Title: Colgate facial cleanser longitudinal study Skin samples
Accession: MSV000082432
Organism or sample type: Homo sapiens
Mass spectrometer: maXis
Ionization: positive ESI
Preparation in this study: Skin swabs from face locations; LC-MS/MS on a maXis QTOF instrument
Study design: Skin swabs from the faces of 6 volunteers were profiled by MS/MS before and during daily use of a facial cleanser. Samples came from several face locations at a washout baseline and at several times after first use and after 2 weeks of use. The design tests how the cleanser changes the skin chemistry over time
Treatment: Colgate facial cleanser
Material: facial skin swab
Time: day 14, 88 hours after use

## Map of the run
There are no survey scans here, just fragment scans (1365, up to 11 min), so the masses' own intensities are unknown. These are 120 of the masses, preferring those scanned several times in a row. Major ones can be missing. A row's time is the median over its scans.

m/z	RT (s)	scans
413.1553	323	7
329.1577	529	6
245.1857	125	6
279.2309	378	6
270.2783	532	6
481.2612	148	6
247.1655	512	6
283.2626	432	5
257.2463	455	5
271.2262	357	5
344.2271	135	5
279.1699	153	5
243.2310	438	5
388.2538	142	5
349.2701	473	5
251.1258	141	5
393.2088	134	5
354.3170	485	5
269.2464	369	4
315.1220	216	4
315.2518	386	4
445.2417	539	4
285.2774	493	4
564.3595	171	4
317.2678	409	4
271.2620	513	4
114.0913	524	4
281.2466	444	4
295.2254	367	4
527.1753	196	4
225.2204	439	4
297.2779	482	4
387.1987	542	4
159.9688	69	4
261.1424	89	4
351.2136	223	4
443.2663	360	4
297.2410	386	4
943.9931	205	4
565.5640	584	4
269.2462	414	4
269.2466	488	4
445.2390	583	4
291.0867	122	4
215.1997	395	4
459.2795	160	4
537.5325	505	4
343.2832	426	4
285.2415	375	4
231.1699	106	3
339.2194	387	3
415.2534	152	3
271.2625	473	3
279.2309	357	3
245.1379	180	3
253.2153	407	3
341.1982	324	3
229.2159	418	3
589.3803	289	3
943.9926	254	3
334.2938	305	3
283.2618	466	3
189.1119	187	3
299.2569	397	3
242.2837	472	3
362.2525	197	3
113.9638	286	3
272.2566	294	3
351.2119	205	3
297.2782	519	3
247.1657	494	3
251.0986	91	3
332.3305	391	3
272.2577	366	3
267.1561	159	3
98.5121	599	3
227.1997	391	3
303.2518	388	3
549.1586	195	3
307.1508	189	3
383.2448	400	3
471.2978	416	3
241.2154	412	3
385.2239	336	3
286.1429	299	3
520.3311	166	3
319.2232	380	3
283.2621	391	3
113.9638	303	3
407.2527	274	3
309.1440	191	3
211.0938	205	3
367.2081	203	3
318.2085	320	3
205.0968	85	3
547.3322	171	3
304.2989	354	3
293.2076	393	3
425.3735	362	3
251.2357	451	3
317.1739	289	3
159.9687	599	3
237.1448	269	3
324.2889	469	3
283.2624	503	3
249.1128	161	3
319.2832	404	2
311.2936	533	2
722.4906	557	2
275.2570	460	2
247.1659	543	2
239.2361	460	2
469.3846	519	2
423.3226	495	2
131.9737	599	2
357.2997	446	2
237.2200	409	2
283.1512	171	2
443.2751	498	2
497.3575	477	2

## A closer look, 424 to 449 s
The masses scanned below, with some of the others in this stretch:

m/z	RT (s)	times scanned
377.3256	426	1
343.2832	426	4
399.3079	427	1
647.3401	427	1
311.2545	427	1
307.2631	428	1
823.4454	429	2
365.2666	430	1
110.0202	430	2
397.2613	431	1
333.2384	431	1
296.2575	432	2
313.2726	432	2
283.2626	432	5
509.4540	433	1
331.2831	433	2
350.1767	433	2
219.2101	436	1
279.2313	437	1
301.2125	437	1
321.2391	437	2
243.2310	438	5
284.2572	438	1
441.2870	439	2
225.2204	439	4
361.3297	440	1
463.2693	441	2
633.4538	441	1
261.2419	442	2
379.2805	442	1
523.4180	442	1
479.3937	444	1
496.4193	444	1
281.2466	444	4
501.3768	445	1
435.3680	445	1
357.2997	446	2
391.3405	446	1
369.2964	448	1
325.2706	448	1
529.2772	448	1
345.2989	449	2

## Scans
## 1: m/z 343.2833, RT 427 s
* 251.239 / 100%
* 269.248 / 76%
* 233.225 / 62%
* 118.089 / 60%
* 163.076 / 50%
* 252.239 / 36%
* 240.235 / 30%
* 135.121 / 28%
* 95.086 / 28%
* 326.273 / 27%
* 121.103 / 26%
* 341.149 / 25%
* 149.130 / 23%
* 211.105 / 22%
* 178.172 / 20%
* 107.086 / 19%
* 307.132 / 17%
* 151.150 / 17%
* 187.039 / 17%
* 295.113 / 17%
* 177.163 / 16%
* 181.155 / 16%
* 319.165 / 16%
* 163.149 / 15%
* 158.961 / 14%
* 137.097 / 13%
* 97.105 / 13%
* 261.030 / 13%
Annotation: Ion formula C20H39O4+; adduct and structure open.

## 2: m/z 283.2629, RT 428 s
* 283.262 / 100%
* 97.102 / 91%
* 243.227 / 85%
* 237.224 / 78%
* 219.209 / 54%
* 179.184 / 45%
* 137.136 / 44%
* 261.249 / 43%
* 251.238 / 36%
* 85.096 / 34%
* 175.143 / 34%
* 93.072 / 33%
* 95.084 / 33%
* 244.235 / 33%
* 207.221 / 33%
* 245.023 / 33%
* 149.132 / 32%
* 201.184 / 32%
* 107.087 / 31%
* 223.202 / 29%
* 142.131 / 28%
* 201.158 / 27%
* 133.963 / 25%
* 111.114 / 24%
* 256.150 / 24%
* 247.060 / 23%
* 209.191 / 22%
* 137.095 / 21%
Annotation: Ion formula C18H35O2+; adduct and structure open. Some main peaks are unassigned, so the spectrum may be mixed.

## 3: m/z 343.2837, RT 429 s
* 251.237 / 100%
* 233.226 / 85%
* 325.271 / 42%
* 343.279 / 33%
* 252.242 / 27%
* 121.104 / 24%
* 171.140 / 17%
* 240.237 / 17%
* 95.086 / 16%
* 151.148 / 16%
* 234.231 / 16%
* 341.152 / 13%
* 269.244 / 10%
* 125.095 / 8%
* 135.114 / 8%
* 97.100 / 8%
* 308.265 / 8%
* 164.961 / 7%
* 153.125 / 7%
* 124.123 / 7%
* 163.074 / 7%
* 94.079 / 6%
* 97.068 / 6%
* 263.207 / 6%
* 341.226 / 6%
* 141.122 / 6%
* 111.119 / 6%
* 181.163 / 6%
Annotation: Tentatively the lipid MG 17:1 (C20H38O4, [M+H]+). This scan alone may not settle the call.
Annotated peaks: 95.086 = C7H11+; 97.100 = C7H13+; 125.095 = C8H13O+; 151.148 = C11H19+; 233.226 = C17H29+; 251.237 = C17H31O+ (C3H8O3 lost); 325.271 = C20H37O3+ (H2O lost)

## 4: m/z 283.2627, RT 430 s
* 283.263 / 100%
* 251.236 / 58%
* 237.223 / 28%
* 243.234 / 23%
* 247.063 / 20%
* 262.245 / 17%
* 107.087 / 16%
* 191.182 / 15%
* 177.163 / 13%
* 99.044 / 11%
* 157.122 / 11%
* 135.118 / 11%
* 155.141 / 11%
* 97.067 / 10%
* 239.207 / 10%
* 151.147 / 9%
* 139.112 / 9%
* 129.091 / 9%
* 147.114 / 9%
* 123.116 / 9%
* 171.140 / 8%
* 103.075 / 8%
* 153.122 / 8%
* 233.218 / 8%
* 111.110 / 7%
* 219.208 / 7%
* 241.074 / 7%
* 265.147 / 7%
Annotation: Tentatively the lipid FA 17:1 methyl ester (C18H34O2, [M+H]+).

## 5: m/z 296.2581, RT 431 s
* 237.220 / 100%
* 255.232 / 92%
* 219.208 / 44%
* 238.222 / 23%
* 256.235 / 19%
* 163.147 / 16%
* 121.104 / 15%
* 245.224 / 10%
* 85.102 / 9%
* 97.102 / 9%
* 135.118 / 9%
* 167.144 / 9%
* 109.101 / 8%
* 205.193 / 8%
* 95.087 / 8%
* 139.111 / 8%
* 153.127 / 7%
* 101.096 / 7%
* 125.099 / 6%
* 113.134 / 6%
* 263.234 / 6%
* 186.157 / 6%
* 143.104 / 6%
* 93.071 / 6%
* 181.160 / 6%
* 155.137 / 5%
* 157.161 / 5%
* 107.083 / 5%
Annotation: Tentative composition C18H34NO2+. This scan alone may not settle the call.
Annotated peaks: 97.102 = C7H13+; 101.096 = C6H13O+; 109.101 = C8H13+; 135.118 = C10H15+; 139.111 = C9H15O+; 153.127 = C10H17O+; 163.147 = C12H19+; 167.144 = C11H19O+; 181.160 = C12H21O+; 237.220 = C16H29O+ (C2H5NO lost); 255.232 = C16H31O2+ (C2H3N lost)

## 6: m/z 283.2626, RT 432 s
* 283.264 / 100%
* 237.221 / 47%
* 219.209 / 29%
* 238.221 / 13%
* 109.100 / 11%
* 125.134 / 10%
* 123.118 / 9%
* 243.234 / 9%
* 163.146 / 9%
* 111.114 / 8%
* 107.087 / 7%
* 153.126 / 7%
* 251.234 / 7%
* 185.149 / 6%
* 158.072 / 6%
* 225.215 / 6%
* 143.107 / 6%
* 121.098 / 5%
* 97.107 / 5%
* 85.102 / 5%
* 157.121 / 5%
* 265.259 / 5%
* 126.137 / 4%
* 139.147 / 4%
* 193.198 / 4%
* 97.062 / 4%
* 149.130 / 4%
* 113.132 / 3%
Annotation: Ion formula C18H35O2+; adduct and structure open. This scan alone may not settle the call.

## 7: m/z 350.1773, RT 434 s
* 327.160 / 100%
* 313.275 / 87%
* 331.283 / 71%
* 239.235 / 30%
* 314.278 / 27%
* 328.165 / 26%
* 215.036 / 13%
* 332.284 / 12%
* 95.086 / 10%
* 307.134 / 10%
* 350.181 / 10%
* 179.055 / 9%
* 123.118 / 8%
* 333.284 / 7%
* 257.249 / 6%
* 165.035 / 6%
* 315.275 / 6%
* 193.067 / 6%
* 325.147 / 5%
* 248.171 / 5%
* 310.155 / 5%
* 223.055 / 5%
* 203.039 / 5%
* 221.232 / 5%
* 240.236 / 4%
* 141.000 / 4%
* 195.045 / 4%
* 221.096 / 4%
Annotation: Fragments with one fitting formula: 123.118 C9H15+, 95.086 C7H11+. No confident formula. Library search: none.

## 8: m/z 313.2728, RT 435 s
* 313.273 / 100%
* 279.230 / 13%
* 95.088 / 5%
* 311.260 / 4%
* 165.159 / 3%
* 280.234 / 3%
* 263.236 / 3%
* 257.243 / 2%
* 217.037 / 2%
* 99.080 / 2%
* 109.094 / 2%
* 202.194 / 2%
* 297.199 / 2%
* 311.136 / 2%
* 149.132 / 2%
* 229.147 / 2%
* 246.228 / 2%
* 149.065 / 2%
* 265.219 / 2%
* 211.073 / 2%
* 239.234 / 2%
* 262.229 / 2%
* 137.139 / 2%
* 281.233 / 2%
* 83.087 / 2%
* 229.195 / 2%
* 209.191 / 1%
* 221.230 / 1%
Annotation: Tentative composition C19H37O3+.

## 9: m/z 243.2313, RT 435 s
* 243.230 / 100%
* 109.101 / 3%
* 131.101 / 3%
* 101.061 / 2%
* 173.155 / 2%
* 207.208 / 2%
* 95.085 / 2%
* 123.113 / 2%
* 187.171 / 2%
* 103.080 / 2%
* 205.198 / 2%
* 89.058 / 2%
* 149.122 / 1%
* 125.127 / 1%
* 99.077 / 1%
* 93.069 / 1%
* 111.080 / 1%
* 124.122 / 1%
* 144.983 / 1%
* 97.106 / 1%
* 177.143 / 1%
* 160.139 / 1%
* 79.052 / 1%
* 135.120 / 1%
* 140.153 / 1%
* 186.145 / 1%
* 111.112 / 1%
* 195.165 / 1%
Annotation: Ion formula C15H31O2+; adduct and structure open.

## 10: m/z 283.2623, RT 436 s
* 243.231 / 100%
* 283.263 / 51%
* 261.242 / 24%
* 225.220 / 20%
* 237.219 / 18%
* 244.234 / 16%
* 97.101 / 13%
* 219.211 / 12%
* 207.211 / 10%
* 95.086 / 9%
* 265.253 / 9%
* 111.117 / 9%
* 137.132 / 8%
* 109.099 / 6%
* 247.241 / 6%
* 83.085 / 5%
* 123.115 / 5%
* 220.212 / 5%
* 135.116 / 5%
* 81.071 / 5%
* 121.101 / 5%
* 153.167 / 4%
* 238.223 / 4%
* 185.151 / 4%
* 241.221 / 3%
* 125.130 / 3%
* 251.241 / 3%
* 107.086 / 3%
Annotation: Ion formula C18H35O2+; adduct and structure open. Likely class: Fatty Acyls.
Annotated peaks: 83.085 = C6H11+; 95.086 = C7H11+; 97.101 = C7H13+; 111.117 = C8H15+; 121.101 = C9H13+; 123.115 = C9H15+; 135.116 = C10H15+; 137.132 = C10H17+; 207.211 = C15H27+ (C3H8O2 lost); 219.211 = C16H27+; 225.220 = C15H29O+ (C3H6O lost); 243.231 = C15H31O2+ (C3H4 lost); 247.241 = C18H31+ (2 H2O lost); 265.253 = C18H33O+ (H2O lost); 283.263 = C18H35O2+ (precursor)

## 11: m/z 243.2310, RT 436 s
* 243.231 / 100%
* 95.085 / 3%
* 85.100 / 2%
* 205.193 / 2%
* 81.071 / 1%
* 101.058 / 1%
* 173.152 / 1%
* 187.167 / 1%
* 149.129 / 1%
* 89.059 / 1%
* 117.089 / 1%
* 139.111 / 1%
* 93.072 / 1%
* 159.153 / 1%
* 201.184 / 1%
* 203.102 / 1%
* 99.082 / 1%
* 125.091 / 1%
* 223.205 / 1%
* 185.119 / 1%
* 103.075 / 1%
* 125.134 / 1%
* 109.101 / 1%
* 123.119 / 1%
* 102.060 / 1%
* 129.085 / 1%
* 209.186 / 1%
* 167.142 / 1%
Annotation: Ion formula C15H31O2+; adduct and structure open.

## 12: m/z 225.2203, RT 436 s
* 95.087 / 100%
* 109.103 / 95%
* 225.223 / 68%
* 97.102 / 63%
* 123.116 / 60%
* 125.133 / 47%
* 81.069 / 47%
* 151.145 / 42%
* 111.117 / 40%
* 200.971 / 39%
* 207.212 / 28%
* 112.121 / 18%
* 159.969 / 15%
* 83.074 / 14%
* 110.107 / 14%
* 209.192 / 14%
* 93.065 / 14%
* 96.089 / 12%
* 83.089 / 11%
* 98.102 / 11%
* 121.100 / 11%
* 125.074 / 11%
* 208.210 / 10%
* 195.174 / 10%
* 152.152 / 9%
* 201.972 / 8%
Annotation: Ion formula C15H29O+; adduct and structure open. This scan alone may not settle the call. Some main peaks are unassigned, so the spectrum may be mixed.

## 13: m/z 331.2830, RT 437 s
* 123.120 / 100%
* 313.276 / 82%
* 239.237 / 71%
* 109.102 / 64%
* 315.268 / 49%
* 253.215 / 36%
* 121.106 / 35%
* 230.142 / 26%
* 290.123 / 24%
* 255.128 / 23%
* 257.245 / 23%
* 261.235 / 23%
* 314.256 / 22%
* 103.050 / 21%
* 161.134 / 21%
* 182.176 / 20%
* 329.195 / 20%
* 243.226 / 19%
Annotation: Ion formula C19H39O4+; adduct and structure open.

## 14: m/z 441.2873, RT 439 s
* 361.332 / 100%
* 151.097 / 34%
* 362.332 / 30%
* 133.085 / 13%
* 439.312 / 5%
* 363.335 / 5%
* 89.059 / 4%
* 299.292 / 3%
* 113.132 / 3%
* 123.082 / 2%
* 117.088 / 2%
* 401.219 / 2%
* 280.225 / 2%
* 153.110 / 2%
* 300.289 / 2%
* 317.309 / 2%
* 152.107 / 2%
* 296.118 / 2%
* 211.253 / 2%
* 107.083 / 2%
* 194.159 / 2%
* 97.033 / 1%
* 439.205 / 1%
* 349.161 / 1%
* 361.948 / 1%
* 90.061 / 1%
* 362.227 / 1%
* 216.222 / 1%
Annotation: [M+H]+ of C21H44O7S; a weak lead is 2-[2-(2-pentadecoxyethoxy)ethoxy]ethyl hydrogen sulfate, CCCCCCCCCCCCCCCOCCOCCOCCOS(=O)(=O)O or something close to it. Likely class: Organic sulfuric acids and derivatives.
Annotated peaks: 89.059 = C4H9O2+; 133.085 = C6H13O3+; 151.097 = C6H15O4+; 361.332 = C21H45O4+ (SO3 lost)

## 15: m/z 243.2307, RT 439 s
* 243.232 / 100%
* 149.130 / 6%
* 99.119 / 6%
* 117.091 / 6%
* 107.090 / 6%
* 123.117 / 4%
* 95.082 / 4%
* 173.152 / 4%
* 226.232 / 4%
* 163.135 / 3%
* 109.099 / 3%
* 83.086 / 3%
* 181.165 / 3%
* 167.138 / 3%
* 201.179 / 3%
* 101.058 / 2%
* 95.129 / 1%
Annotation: Ion C15H31O2+, likely [M+H]+ of C15H30O2; structure open.

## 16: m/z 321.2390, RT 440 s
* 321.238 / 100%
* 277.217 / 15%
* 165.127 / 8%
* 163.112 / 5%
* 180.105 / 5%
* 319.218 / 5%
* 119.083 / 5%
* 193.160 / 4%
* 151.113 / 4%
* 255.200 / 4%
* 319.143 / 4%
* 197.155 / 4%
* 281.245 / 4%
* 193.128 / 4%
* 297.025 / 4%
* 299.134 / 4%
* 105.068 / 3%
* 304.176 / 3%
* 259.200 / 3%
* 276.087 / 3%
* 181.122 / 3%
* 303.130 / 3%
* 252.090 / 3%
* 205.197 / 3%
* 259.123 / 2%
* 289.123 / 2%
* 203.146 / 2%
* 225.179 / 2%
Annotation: Tentative composition C18H34NaO3+.

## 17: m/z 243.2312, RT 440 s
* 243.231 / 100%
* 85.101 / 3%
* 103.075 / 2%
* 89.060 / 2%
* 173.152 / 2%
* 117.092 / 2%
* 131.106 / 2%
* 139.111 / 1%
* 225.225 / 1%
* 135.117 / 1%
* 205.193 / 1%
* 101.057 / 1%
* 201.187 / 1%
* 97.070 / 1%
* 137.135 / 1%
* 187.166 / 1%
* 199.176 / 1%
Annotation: Ion C15H31O2+, likely [M+H]+ of C15H30O2; structure open. Likely class: Fatty Acyls.
Annotated peaks: 85.101 = C6H13+; 103.075 = C5H11O2+; 117.092 = C6H13O2+; 131.106 = C7H15O2+; 173.152 = C10H21O2+ (C5H10 lost); 243.231 = C15H31O2+ (precursor)
Candidates for C15H30O2 [M+H]+, with the chance of each: Pentadecanoic acid, CCCCCCCCCCCCCCC(=O)O (0.21); Methyl tetradecanoate, CCCCCCCCCCCCCC(=O)OC (0.06); none of these (0.73)

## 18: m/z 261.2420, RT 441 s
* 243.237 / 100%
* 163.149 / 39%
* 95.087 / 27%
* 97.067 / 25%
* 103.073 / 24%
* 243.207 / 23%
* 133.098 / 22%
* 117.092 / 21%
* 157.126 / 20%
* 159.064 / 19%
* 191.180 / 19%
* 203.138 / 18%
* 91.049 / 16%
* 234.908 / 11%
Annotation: Tentative composition C15H33O3+. This scan alone may not settle the call. Some main peaks are unassigned, so the spectrum may be mixed.

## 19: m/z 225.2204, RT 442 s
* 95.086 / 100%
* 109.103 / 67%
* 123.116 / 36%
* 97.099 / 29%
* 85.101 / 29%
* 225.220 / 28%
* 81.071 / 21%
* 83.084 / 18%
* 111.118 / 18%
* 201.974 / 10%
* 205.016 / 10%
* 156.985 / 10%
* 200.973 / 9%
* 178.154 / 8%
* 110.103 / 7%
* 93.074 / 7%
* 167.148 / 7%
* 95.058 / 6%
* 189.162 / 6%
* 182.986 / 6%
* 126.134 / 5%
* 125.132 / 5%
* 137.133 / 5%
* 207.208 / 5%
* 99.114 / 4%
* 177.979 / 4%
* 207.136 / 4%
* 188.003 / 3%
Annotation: Ion formula C15H29O+; adduct and structure open. This scan alone may not settle the call.
Annotated peaks: 81.071 = C6H9+; 85.101 = C6H13+; 95.086 = C7H11+; 111.118 = C8H15+; 123.116 = C9H15+; 125.132 = C9H17+; 137.133 = C10H17+ (C5H12O lost); 225.220 = C15H29O+ (precursor)

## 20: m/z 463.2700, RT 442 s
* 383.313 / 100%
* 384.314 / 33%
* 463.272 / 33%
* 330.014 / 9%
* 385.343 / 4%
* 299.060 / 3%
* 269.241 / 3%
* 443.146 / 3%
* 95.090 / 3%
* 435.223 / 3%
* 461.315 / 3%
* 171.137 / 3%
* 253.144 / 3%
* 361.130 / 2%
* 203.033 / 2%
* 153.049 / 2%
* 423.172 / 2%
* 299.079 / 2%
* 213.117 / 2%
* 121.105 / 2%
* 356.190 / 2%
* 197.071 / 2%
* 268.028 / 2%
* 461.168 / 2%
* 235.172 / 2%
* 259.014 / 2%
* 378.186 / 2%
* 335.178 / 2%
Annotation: Appears at about the same time as scan 14, and together they fit one molecule, C21H44O7S, as [M+H]+ there and [M+Na]+ here. That would make the ion C21H44NaO7S+.
Annotated peaks: 383.313 = C21H44NaO4+ (SO3 lost); 463.272 = C21H44NaO7S+ (precursor)
Candidates for C21H44O7S [M+Na]+, with the chance of each: 2-[2-(2-pentadecoxyethoxy)ethoxy]ethyl hydrogen sulfate, CCCCCCCCCCCCCCCOCCOCCOCCOS(=O)(=O)O (0.44); none of these (0.56)

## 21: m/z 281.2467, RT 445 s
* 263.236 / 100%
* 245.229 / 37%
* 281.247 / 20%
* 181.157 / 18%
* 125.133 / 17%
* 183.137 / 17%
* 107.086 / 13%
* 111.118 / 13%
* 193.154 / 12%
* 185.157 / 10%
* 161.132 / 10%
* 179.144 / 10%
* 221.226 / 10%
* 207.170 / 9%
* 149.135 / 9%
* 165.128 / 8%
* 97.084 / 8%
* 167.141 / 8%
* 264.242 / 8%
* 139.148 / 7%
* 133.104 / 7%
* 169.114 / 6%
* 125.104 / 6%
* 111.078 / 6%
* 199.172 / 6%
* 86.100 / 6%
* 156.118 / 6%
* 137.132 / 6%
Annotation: Likely the lipid FA 18:2 (C18H32O2, [M+H]+).
Annotated peaks: 107.086 = C8H11+; 111.118 = C8H15+; 125.133 = C9H17+; 137.132 = C10H17+; 139.148 = C10H19+; 165.128 = C11H17O+; 179.144 = C12H19O+; 181.157 = C12H21O+; 183.137 = C11H19O2+ (C7H14 lost); 221.226 = C16H29+ (C2H4O2 lost); 263.236 = C18H31O+ (H2O lost); 281.247 = C18H33O2+ (precursor)

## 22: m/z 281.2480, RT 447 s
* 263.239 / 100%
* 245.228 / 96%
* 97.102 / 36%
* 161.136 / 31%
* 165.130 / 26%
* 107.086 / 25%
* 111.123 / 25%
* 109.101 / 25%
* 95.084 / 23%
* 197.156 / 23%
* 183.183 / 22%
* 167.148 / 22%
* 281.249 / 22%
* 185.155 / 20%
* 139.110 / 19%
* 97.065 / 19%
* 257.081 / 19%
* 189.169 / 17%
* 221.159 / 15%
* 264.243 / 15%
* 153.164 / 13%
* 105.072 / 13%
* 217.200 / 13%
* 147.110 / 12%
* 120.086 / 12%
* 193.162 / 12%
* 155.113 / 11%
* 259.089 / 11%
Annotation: Ion formula C18H33O2+; adduct and structure open. This scan alone may not settle the call.

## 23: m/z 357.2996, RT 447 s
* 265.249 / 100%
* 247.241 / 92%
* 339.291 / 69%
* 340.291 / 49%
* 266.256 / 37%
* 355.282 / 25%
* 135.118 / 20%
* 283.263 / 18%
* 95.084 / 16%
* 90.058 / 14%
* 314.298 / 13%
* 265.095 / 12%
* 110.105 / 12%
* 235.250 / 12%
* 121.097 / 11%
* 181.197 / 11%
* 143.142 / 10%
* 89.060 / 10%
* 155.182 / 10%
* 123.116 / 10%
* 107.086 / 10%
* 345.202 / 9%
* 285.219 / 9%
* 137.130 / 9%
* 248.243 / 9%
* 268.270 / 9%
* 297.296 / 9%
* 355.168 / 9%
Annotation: Ion formula C21H41O4+; adduct and structure open. This scan alone may not settle the call. Some main peaks are unassigned, so the spectrum may be mixed.

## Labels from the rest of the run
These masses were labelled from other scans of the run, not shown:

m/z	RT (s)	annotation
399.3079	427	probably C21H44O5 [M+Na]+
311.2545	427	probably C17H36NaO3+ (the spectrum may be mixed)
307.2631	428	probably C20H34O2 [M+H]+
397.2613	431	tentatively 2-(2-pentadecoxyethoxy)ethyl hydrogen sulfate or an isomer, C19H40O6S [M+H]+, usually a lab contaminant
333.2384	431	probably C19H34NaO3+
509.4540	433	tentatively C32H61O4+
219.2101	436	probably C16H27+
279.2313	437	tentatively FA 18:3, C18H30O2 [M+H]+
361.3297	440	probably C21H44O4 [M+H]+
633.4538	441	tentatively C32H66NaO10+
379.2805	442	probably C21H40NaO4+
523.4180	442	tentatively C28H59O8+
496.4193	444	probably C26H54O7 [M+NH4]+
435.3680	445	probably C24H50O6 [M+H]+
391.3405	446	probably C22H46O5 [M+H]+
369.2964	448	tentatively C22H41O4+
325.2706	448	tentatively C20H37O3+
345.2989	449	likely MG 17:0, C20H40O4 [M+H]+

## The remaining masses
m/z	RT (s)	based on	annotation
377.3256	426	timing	probably [M+H]+ of the molecule that gives 399.3079 (C21H44O5)
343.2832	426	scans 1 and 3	tentatively MG 17:1, C20H38O4 [M+H]+
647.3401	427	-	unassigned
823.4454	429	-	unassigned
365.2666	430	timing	probably [M+Na]+ of the molecule that gives 343.2832 (tentatively MG 17:1)
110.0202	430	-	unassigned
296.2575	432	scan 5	tentatively C18H34NO2+
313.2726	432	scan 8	tentatively C19H37O3+
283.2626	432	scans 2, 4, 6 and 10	tentatively FA 17:1 methyl ester, C18H34O2 [M+H]+
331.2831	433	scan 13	probably C19H39O4+
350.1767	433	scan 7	unassigned
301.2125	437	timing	probably [M+Na]+ of the molecule that gives 279.2313 (tentatively FA 18:3)
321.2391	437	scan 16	tentatively C18H34NaO3+
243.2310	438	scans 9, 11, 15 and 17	probably C15H30O2 [M+H]+
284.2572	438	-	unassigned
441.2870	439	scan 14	tentatively 2-[2-(2-pentadecoxyethoxy)ethoxy]ethyl hydrogen sulfate or an isomer, C21H44O7S [M+H]+, usually a lab contaminant
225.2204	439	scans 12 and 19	probably C15H29O+ (the spectrum may be mixed)
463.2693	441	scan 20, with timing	probably [M+Na]+ of the molecule that gives 441.2870 (C21H44O7S), usually a lab contaminant
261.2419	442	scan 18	tentatively C15H33O3+ (the spectrum may be mixed)
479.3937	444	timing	probably [M+H]+ of the molecule that gives 496.4193 (C26H54O7)
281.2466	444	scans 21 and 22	likely FA 18:2, C18H32O2 [M+H]+
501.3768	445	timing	probably [M+Na]+ of the molecule that gives 496.4193 (C26H54O7)
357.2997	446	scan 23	probably C21H41O4+ (the spectrum may be mixed)
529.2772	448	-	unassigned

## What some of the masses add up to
- At 426 s, 2 masses probably come from one molecule, tentatively MG 17:1 (C20H38O4): 343.2832 [M+H]+ and 365.2666 [M+Na]+.
- At 427 s, 2 masses probably come from one molecule, C21H44O5: 399.3079 [M+Na]+ and 377.3256 [M+H]+.
- At 437 s, 2 masses probably come from one molecule, tentatively FA 18:3 (C18H30O2): 279.2313 [M+H]+ and 301.2125 [M+Na]+.
- At 439 s, 2 masses probably come from one molecule, tentatively 2-[2-(2-pentadecoxyethoxy)ethoxy]ethyl hydrogen sulfate or an isomer (C21H44O7S), usually a lab contaminant: 441.2870 [M+H]+ and 463.2693 [M+Na]+.
- At 444 s, 3 masses probably come from one molecule, C26H54O7: 496.4193 [M+NH4]+, 479.3937 [M+H]+ and 501.3768 [M+Na]+.